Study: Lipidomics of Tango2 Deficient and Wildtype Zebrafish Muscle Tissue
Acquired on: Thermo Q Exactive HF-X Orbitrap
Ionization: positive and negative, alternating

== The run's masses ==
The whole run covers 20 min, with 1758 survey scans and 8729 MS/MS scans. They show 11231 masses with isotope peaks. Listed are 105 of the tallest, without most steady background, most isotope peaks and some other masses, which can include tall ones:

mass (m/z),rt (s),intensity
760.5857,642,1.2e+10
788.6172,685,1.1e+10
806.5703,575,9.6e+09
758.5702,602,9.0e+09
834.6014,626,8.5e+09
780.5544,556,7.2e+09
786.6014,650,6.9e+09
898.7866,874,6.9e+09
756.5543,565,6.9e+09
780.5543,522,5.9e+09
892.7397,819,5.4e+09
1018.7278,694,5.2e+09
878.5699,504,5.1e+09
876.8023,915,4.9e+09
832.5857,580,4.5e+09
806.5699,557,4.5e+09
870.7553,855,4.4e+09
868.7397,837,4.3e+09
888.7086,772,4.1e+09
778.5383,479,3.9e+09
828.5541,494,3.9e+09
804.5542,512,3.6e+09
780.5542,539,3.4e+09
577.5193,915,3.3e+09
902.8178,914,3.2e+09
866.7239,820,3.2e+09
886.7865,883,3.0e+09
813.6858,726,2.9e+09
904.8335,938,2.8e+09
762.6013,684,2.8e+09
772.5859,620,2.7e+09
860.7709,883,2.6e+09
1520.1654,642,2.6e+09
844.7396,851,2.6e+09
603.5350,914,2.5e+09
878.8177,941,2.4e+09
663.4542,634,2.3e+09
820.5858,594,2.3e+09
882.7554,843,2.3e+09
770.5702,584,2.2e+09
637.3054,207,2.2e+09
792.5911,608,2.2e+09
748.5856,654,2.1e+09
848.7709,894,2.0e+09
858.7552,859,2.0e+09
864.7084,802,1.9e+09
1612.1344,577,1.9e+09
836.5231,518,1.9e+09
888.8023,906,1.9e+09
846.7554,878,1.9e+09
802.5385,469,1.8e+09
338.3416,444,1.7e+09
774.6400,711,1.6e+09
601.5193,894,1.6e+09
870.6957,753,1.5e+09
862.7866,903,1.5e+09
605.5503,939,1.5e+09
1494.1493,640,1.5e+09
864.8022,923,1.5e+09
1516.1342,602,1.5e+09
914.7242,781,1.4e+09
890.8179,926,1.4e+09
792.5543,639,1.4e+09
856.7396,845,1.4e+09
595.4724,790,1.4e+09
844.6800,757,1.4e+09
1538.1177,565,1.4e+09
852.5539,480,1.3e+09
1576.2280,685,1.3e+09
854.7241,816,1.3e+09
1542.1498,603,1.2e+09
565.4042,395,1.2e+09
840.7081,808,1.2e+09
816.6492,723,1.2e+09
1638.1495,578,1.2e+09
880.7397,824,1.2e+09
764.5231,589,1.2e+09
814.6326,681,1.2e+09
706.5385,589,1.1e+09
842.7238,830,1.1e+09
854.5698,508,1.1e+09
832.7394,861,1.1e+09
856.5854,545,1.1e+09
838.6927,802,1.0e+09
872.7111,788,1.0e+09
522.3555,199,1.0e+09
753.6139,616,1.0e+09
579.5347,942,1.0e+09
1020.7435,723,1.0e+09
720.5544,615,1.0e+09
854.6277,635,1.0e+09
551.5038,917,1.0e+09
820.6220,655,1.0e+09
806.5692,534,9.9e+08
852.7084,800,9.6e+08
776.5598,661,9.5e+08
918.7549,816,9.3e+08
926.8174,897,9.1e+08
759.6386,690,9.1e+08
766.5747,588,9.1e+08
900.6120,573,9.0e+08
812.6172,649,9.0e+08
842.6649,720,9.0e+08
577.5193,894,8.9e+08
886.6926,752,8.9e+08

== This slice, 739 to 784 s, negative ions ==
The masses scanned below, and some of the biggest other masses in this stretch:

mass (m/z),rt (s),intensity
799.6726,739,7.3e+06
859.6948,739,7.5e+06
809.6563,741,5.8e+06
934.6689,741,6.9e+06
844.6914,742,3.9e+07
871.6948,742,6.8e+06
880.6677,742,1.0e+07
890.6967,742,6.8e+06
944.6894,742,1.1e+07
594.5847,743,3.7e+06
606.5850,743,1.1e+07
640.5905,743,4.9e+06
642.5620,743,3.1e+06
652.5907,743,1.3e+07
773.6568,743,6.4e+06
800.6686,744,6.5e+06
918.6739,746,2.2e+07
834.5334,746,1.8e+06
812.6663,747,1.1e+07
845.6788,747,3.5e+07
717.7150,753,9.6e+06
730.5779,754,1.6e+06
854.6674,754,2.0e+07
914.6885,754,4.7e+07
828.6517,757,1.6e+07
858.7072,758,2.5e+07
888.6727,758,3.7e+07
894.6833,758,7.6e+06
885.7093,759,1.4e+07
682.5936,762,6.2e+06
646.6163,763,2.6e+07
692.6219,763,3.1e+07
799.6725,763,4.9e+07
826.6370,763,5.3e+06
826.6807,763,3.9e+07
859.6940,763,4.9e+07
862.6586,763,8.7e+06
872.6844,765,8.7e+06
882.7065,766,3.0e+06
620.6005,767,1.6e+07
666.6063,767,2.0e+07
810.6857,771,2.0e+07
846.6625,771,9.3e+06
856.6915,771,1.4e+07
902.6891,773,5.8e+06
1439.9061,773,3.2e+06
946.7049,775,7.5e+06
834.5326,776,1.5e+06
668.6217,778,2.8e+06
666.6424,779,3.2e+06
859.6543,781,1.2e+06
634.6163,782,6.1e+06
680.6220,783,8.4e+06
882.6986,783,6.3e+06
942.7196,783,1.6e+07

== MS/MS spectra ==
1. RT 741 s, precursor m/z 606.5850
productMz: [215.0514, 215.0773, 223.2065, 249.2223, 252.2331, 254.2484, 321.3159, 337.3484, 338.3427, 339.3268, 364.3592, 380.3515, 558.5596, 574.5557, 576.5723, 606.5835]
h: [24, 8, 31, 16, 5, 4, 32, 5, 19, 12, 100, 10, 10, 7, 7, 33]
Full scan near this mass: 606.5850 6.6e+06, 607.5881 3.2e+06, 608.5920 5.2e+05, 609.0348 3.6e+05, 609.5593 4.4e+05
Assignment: Ion formula probably C39H76NO3-. This scan alone may not settle the call.

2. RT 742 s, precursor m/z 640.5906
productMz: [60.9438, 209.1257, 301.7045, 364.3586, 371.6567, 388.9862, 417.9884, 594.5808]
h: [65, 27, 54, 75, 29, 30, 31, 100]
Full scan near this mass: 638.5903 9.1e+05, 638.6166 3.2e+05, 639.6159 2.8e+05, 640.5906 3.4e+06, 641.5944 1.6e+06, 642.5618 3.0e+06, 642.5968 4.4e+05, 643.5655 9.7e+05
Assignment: Ion formula probably C39H78NO5-. Some main peaks are unassigned, so the spectrum may be mixed.

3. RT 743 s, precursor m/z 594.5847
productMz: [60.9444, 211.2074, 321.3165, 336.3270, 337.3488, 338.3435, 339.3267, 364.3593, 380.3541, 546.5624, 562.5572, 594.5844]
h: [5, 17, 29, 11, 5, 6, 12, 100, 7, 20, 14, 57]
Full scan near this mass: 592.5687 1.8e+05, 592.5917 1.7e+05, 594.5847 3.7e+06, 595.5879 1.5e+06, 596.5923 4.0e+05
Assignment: Ion formula C38H76NO3-; adduct and structure open. Confidence 0.98. Likely class: Sphingolipids.
Annotated peaks: 211.2074: C14H27O-; 321.3165: C22H41O-; 337.3488: C23H45O-; 338.3435: C22H44NO-; 364.3593: C24H46NO-; 380.3541: C24H46NO2-; 546.5624: C37H72NO-; 562.5572: C37H72NO2-; 594.5844: C38H76NO3- (precursor)

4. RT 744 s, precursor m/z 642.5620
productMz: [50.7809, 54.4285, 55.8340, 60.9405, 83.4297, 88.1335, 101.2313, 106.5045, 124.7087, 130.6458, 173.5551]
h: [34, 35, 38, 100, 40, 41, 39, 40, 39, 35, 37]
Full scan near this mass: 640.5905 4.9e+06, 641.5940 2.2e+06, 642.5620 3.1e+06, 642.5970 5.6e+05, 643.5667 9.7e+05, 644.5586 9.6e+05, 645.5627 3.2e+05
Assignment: Elutes with scan 1, and the two masses fit one molecule, C39H77NO3, as [M-H]- there and [M+Cl]- here. The ion is then C39H77ClNO3-.

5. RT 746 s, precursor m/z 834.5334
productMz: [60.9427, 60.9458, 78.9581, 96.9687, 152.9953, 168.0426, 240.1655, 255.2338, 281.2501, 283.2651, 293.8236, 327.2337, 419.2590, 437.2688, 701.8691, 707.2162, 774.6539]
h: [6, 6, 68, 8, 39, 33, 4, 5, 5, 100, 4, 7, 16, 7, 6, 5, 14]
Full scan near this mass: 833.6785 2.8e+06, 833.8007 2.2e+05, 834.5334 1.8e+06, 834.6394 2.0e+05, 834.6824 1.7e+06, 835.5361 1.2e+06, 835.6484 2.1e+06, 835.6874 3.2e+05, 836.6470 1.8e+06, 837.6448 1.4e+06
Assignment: Likely formula C46H78NO10P ([M-H]-, ion C46H77NO10P-). Confidence 0.89. Likely class: Glycerophospholipids. The spectrum may be mixed.
Annotated peaks: 168.0426: C8H8O4-•; 255.2338: C16H31O2-; 281.2501: C18H33O2-; 283.2651: C18H35O2-; 327.2337: C22H31O2-; 419.2590: C21H40O6P-; 437.2688: C21H42O7P-

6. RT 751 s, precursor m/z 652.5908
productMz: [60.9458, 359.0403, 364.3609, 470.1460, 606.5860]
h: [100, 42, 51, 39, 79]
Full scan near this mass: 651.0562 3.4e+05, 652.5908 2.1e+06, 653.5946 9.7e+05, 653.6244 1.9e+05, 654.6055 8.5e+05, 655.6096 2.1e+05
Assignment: Appears at about the same time as scan 1, and together they fit one molecule, C39H77NO3, as [M-H]- there and [M+HCOO]- here. So this ion is probably C40H78NO5-.

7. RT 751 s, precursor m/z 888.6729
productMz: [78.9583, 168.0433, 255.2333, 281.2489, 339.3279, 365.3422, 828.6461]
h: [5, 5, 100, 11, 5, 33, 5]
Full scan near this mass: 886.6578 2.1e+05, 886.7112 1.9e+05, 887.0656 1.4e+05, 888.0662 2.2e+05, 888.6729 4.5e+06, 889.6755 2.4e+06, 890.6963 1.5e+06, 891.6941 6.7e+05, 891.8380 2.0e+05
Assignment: Likely formula C48H94NO8P ([M+HCOO]-, ion C49H95NO10P-). Confidence 0.79. Likely class: Glycerophospholipids.
Annotated peaks: 168.0433: C4H11NO4P-; 255.2333: C16H31O2-; 281.2489: C18H33O2-; 339.3279: C22H43O2-

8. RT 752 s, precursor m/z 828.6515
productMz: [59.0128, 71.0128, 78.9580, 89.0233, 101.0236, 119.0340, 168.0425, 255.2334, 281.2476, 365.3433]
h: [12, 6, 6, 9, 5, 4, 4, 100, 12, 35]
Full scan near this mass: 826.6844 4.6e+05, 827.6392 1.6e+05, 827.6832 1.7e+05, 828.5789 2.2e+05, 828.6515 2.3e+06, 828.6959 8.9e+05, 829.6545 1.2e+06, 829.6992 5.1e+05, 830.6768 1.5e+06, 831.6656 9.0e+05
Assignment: Likely the lipid PE 42:1 (C47H92NO8P, [M-H]-). This scan alone may not settle the call. Confidence 0.76.
Annotated peaks: 255.2334: C16H31O2-; 365.3433: C24H45O2-

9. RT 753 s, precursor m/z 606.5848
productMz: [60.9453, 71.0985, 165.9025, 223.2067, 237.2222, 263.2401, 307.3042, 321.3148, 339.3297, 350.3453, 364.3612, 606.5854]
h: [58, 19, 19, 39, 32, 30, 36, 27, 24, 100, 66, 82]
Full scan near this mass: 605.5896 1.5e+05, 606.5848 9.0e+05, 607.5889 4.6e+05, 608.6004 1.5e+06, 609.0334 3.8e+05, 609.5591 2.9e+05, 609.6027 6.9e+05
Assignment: Likely the lipid Cer 39:1;O2 (C39H77NO3, [M-H]-).

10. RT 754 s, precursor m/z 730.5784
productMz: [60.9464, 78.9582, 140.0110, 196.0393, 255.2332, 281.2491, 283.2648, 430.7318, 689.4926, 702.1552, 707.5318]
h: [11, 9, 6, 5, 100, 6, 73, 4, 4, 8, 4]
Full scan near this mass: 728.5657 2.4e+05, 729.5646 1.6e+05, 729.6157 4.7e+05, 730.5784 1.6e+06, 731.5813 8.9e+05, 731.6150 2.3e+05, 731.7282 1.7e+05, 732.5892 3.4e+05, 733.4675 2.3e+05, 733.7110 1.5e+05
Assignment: Likely formula C41H82NO7P ([M-H]-, ion C41H81NO7P-). Confidence 0.92. Likely class: Glycerophospholipids.
Annotated peaks: 196.0393: C5H11NO5P-; 255.2332: C16H31O2-; 281.2491: C18H33O2-; 283.2648: C18H35O2-

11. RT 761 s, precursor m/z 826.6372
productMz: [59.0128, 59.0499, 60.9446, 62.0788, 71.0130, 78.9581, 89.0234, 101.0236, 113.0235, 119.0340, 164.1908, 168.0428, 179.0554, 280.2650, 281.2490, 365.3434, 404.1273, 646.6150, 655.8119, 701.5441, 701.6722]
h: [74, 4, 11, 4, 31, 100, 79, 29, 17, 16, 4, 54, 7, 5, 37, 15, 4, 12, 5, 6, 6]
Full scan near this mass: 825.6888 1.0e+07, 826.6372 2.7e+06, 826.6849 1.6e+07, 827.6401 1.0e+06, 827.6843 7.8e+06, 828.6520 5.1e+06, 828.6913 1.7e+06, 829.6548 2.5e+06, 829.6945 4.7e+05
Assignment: Ion formula probably C47H89NO8P-. The spectrum may be mixed.

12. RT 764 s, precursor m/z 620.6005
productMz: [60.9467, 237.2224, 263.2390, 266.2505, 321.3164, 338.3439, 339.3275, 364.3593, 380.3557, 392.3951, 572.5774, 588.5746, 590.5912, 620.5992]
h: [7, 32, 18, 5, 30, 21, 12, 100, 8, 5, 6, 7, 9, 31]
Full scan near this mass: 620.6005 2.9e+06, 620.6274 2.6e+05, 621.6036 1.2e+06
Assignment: A weak lead: Cer 40:1;O2, C40H79NO3, [M-H]-. Confidence 0.62.
Annotated peaks: 263.2390: C18H31O-; 266.2505: C17H32NO-; 338.3439: C22H44NO-; 339.3275: C22H43O2-; 364.3593: C24H46NO-; 380.3557: C24H46NO2-; 588.5746: C39H74NO2-; 590.5912: C39H76NO2-; 620.5992: C40H78NO3- (precursor)

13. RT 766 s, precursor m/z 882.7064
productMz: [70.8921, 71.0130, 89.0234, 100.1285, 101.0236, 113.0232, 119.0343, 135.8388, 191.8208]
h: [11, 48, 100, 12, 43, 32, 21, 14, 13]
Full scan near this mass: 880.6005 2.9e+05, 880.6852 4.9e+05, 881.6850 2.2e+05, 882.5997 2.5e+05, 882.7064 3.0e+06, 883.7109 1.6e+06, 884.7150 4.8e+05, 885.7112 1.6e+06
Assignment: Ion formula probably C51H96NO10-. This scan alone may not settle the call.

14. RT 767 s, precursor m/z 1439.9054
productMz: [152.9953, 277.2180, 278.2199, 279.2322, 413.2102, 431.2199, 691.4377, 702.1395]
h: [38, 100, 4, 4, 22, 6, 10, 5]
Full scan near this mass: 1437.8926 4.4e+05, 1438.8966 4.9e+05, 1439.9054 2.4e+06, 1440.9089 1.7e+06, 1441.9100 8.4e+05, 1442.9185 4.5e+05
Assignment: Ion formula probably C81H133O17P2-. Confidence 0.70. Likely class: Glycerophospholipids.
Annotated peaks: 277.2180: C18H29O2-; 413.2102: C21H34O6P-

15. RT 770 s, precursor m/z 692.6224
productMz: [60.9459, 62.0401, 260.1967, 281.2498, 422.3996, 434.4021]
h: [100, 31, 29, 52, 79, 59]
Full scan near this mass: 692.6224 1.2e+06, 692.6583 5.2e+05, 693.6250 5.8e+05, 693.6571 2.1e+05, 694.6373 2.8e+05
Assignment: Ion formula probably C43H82NO5-. This scan alone may not settle the call.

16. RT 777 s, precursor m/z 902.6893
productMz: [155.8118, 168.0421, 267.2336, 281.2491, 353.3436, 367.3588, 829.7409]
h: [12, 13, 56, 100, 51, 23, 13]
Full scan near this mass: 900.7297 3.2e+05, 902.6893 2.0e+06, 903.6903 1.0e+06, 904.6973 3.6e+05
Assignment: Ion formula C50H97NO10P-; adduct and structure open. Confidence 0.96. Likely class: Glycerophospholipids. This scan alone may not settle the call.
Annotated peaks: 267.2336: C17H31O2-; 281.2491: C18H33O2-; 353.3436: C23H45O2-; 367.3588: C24H47O2-

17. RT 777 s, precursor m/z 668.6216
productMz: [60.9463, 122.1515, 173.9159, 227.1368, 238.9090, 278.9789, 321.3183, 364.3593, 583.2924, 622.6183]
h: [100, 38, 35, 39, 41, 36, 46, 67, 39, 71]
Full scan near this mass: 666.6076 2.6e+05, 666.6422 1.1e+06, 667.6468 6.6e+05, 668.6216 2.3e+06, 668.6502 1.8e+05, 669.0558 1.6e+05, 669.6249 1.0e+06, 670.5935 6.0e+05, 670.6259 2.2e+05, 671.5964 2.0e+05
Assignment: Ion formula probably C41H82NO5-. Some main peaks are unassigned, so the spectrum may be mixed.

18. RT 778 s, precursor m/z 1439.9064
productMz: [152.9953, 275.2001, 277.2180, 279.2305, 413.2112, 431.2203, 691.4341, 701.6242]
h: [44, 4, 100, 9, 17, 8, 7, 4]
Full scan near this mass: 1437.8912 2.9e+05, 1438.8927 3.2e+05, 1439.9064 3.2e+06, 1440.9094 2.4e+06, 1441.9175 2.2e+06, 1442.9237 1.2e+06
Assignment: Likely formula C81H134O17P2 ([M-H]-, ion C81H133O17P2-). Confidence 0.70. Likely class: Glycerophospholipids.
Annotated peaks: 277.2180: C18H29O2-; 413.2112: C21H34O6P-

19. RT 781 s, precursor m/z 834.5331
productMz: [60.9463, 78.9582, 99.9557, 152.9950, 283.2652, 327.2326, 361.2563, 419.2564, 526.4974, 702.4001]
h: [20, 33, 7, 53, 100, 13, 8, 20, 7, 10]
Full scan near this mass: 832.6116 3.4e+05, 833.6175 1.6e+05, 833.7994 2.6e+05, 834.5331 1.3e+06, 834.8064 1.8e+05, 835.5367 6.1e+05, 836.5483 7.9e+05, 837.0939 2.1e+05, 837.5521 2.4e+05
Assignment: Likely formula C46H78NO10P ([M-H]-, ion C46H77NO10P-).

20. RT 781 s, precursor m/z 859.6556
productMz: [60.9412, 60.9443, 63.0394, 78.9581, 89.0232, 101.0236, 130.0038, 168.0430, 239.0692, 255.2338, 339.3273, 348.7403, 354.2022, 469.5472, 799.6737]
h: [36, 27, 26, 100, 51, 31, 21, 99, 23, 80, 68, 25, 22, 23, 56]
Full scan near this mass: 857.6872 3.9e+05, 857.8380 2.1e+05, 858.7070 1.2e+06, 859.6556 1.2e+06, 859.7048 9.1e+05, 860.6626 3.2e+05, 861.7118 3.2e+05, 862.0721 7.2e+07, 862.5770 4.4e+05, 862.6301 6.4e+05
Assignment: Ion formula probably C47H92N2O9P-. Confidence 0.55.
Annotated peaks: 168.0430: C4H11NO4P-; 255.2338: C16H31O2-; 339.3273: C22H43O2-

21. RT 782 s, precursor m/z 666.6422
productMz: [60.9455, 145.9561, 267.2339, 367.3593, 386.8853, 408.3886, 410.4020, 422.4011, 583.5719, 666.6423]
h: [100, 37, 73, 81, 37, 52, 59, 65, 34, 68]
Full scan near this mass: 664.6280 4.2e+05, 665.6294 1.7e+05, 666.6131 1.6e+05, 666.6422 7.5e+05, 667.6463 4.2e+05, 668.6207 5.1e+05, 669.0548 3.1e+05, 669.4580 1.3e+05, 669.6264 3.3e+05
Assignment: Ion formula probably C42H84NO4-. Confidence 0.80. Likely class: Sphingolipids.
Annotated peaks: 267.2339: C17H31O2-; 367.3593: C24H47O2-; 410.4020: C26H52NO2-; 422.4011: C27H52NO2-; 666.6423: C42H84NO4- (precursor)

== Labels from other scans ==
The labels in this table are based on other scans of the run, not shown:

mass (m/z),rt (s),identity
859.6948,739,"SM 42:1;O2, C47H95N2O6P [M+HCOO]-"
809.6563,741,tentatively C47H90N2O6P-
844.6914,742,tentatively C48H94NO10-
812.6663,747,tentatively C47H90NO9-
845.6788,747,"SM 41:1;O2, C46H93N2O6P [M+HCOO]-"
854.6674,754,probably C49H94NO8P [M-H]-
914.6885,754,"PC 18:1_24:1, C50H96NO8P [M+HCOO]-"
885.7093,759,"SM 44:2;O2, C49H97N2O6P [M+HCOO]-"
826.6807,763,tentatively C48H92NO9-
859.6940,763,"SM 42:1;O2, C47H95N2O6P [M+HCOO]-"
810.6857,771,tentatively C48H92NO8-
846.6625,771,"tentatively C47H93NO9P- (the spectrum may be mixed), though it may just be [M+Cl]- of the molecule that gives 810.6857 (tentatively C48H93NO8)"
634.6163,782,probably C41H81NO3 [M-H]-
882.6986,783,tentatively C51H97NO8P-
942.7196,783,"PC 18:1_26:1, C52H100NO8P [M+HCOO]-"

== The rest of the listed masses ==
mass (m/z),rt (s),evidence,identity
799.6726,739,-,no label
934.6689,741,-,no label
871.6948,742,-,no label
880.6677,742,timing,probably [M+Cl]- of the molecule that gives 844.6914 (tentatively C48H95NO10)
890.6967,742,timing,probably [M+HCOO]- of the molecule that gives 844.6914 (tentatively C48H95NO10)
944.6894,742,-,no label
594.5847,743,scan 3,C38H76NO3-
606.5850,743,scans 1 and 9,"likely Cer 39:1;O2, C39H77NO3 [M-H]-"
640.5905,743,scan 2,tentatively C39H78NO5- (the spectrum may be mixed)
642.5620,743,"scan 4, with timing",probably [M+Cl]- of the molecule that gives 606.5850 (likely Cer 39:1;O2)
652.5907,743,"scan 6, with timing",probably [M+HCOO]- of the molecule that gives 606.5850 (likely Cer 39:1;O2)
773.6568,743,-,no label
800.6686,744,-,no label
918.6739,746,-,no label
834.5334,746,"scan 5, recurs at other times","probably C46H78NO10P [M-H]- (the spectrum may be mixed) (perhaps background, or a peak's tail)"
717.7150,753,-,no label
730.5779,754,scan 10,probably C41H82NO7P [M-H]-
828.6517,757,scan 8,"likely PE 42:1, C47H92NO8P [M-H]-"
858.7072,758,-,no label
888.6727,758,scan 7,probably C48H94NO8P [M+HCOO]-
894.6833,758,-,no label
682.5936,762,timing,probably [M+Cl]- of the molecule that gives 692.6219 (tentatively C42H81NO3)
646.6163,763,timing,probably [M-H]- of the molecule that gives 692.6219 (tentatively C42H81NO3)
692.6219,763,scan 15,"tentatively C43H82NO5-, which with 646.6163 and 682.5936 fits [M+HCOO]- of C42H81NO3"
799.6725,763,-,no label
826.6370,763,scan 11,tentatively C47H89NO8P- (the spectrum may be mixed)
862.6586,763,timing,probably [M+Cl]- of the molecule that gives 826.6807 (tentatively C48H93NO9)
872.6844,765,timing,probably [M+HCOO]- of the molecule that gives 826.6807 (tentatively C48H93NO9)
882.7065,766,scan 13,tentatively C51H96NO10-
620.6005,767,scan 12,"tentatively Cer 40:1;O2, C40H79NO3 [M-H]-"
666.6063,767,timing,probably [M+HCOO]- of the molecule that gives 620.6005 (tentatively Cer 40:1;O2)
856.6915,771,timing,probably [M+HCOO]- of the molecule that gives 810.6857 (tentatively C48H93NO8)
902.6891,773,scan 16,probably C50H97NO10P-
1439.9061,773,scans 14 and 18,probably C81H134O17P2 [M-H]-
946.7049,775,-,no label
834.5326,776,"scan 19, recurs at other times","probably C46H78NO10P [M-H]- (perhaps background, or a peak's tail)"
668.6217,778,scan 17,tentatively C41H82NO5- (the spectrum may be mixed)
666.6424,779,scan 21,tentatively C42H84NO4-
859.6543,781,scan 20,tentatively C47H92N2O9P-
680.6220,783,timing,probably [M+HCOO]- of the molecule that gives 634.6163 (C41H81NO3)

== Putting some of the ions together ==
- At 742 s, 3 masses probably come from one molecule, C48H95NO10: 844.6914 [M-H]-, 890.6967 [M+HCOO]- and 880.6677 [M+Cl]-.
- At 743 s, 3 masses probably come from one molecule, likely Cer 39:1;O2 (C39H77NO3): 606.5850 [M-H]-, 652.5907 [M+HCOO]- and 642.5620 [M+Cl]-.
- At 763 s, 3 masses probably come from one molecule, C42H81NO3: 692.6219 [M+HCOO]-, 646.6163 [M-H]- and 682.5936 [M+Cl]-.
- At 763 s, 3 masses probably come from one molecule, C48H93NO9: 826.6807 [M-H]-, 872.6844 [M+HCOO]- and 862.6586 [M+Cl]-.
- At 767 s, 2 masses probably come from one molecule, tentatively Cer 40:1;O2 (C40H79NO3): 620.6005 [M-H]- and 666.6063 [M+HCOO]-.
- At 771 s, 2 masses probably come from one molecule, C48H93NO8: 810.6857 [M-H]- and 856.6915 [M+HCOO]-.
- At 782 s, 2 masses probably come from one molecule, C41H81NO3: 634.6163 [M-H]- and 680.6220 [M+HCOO]-.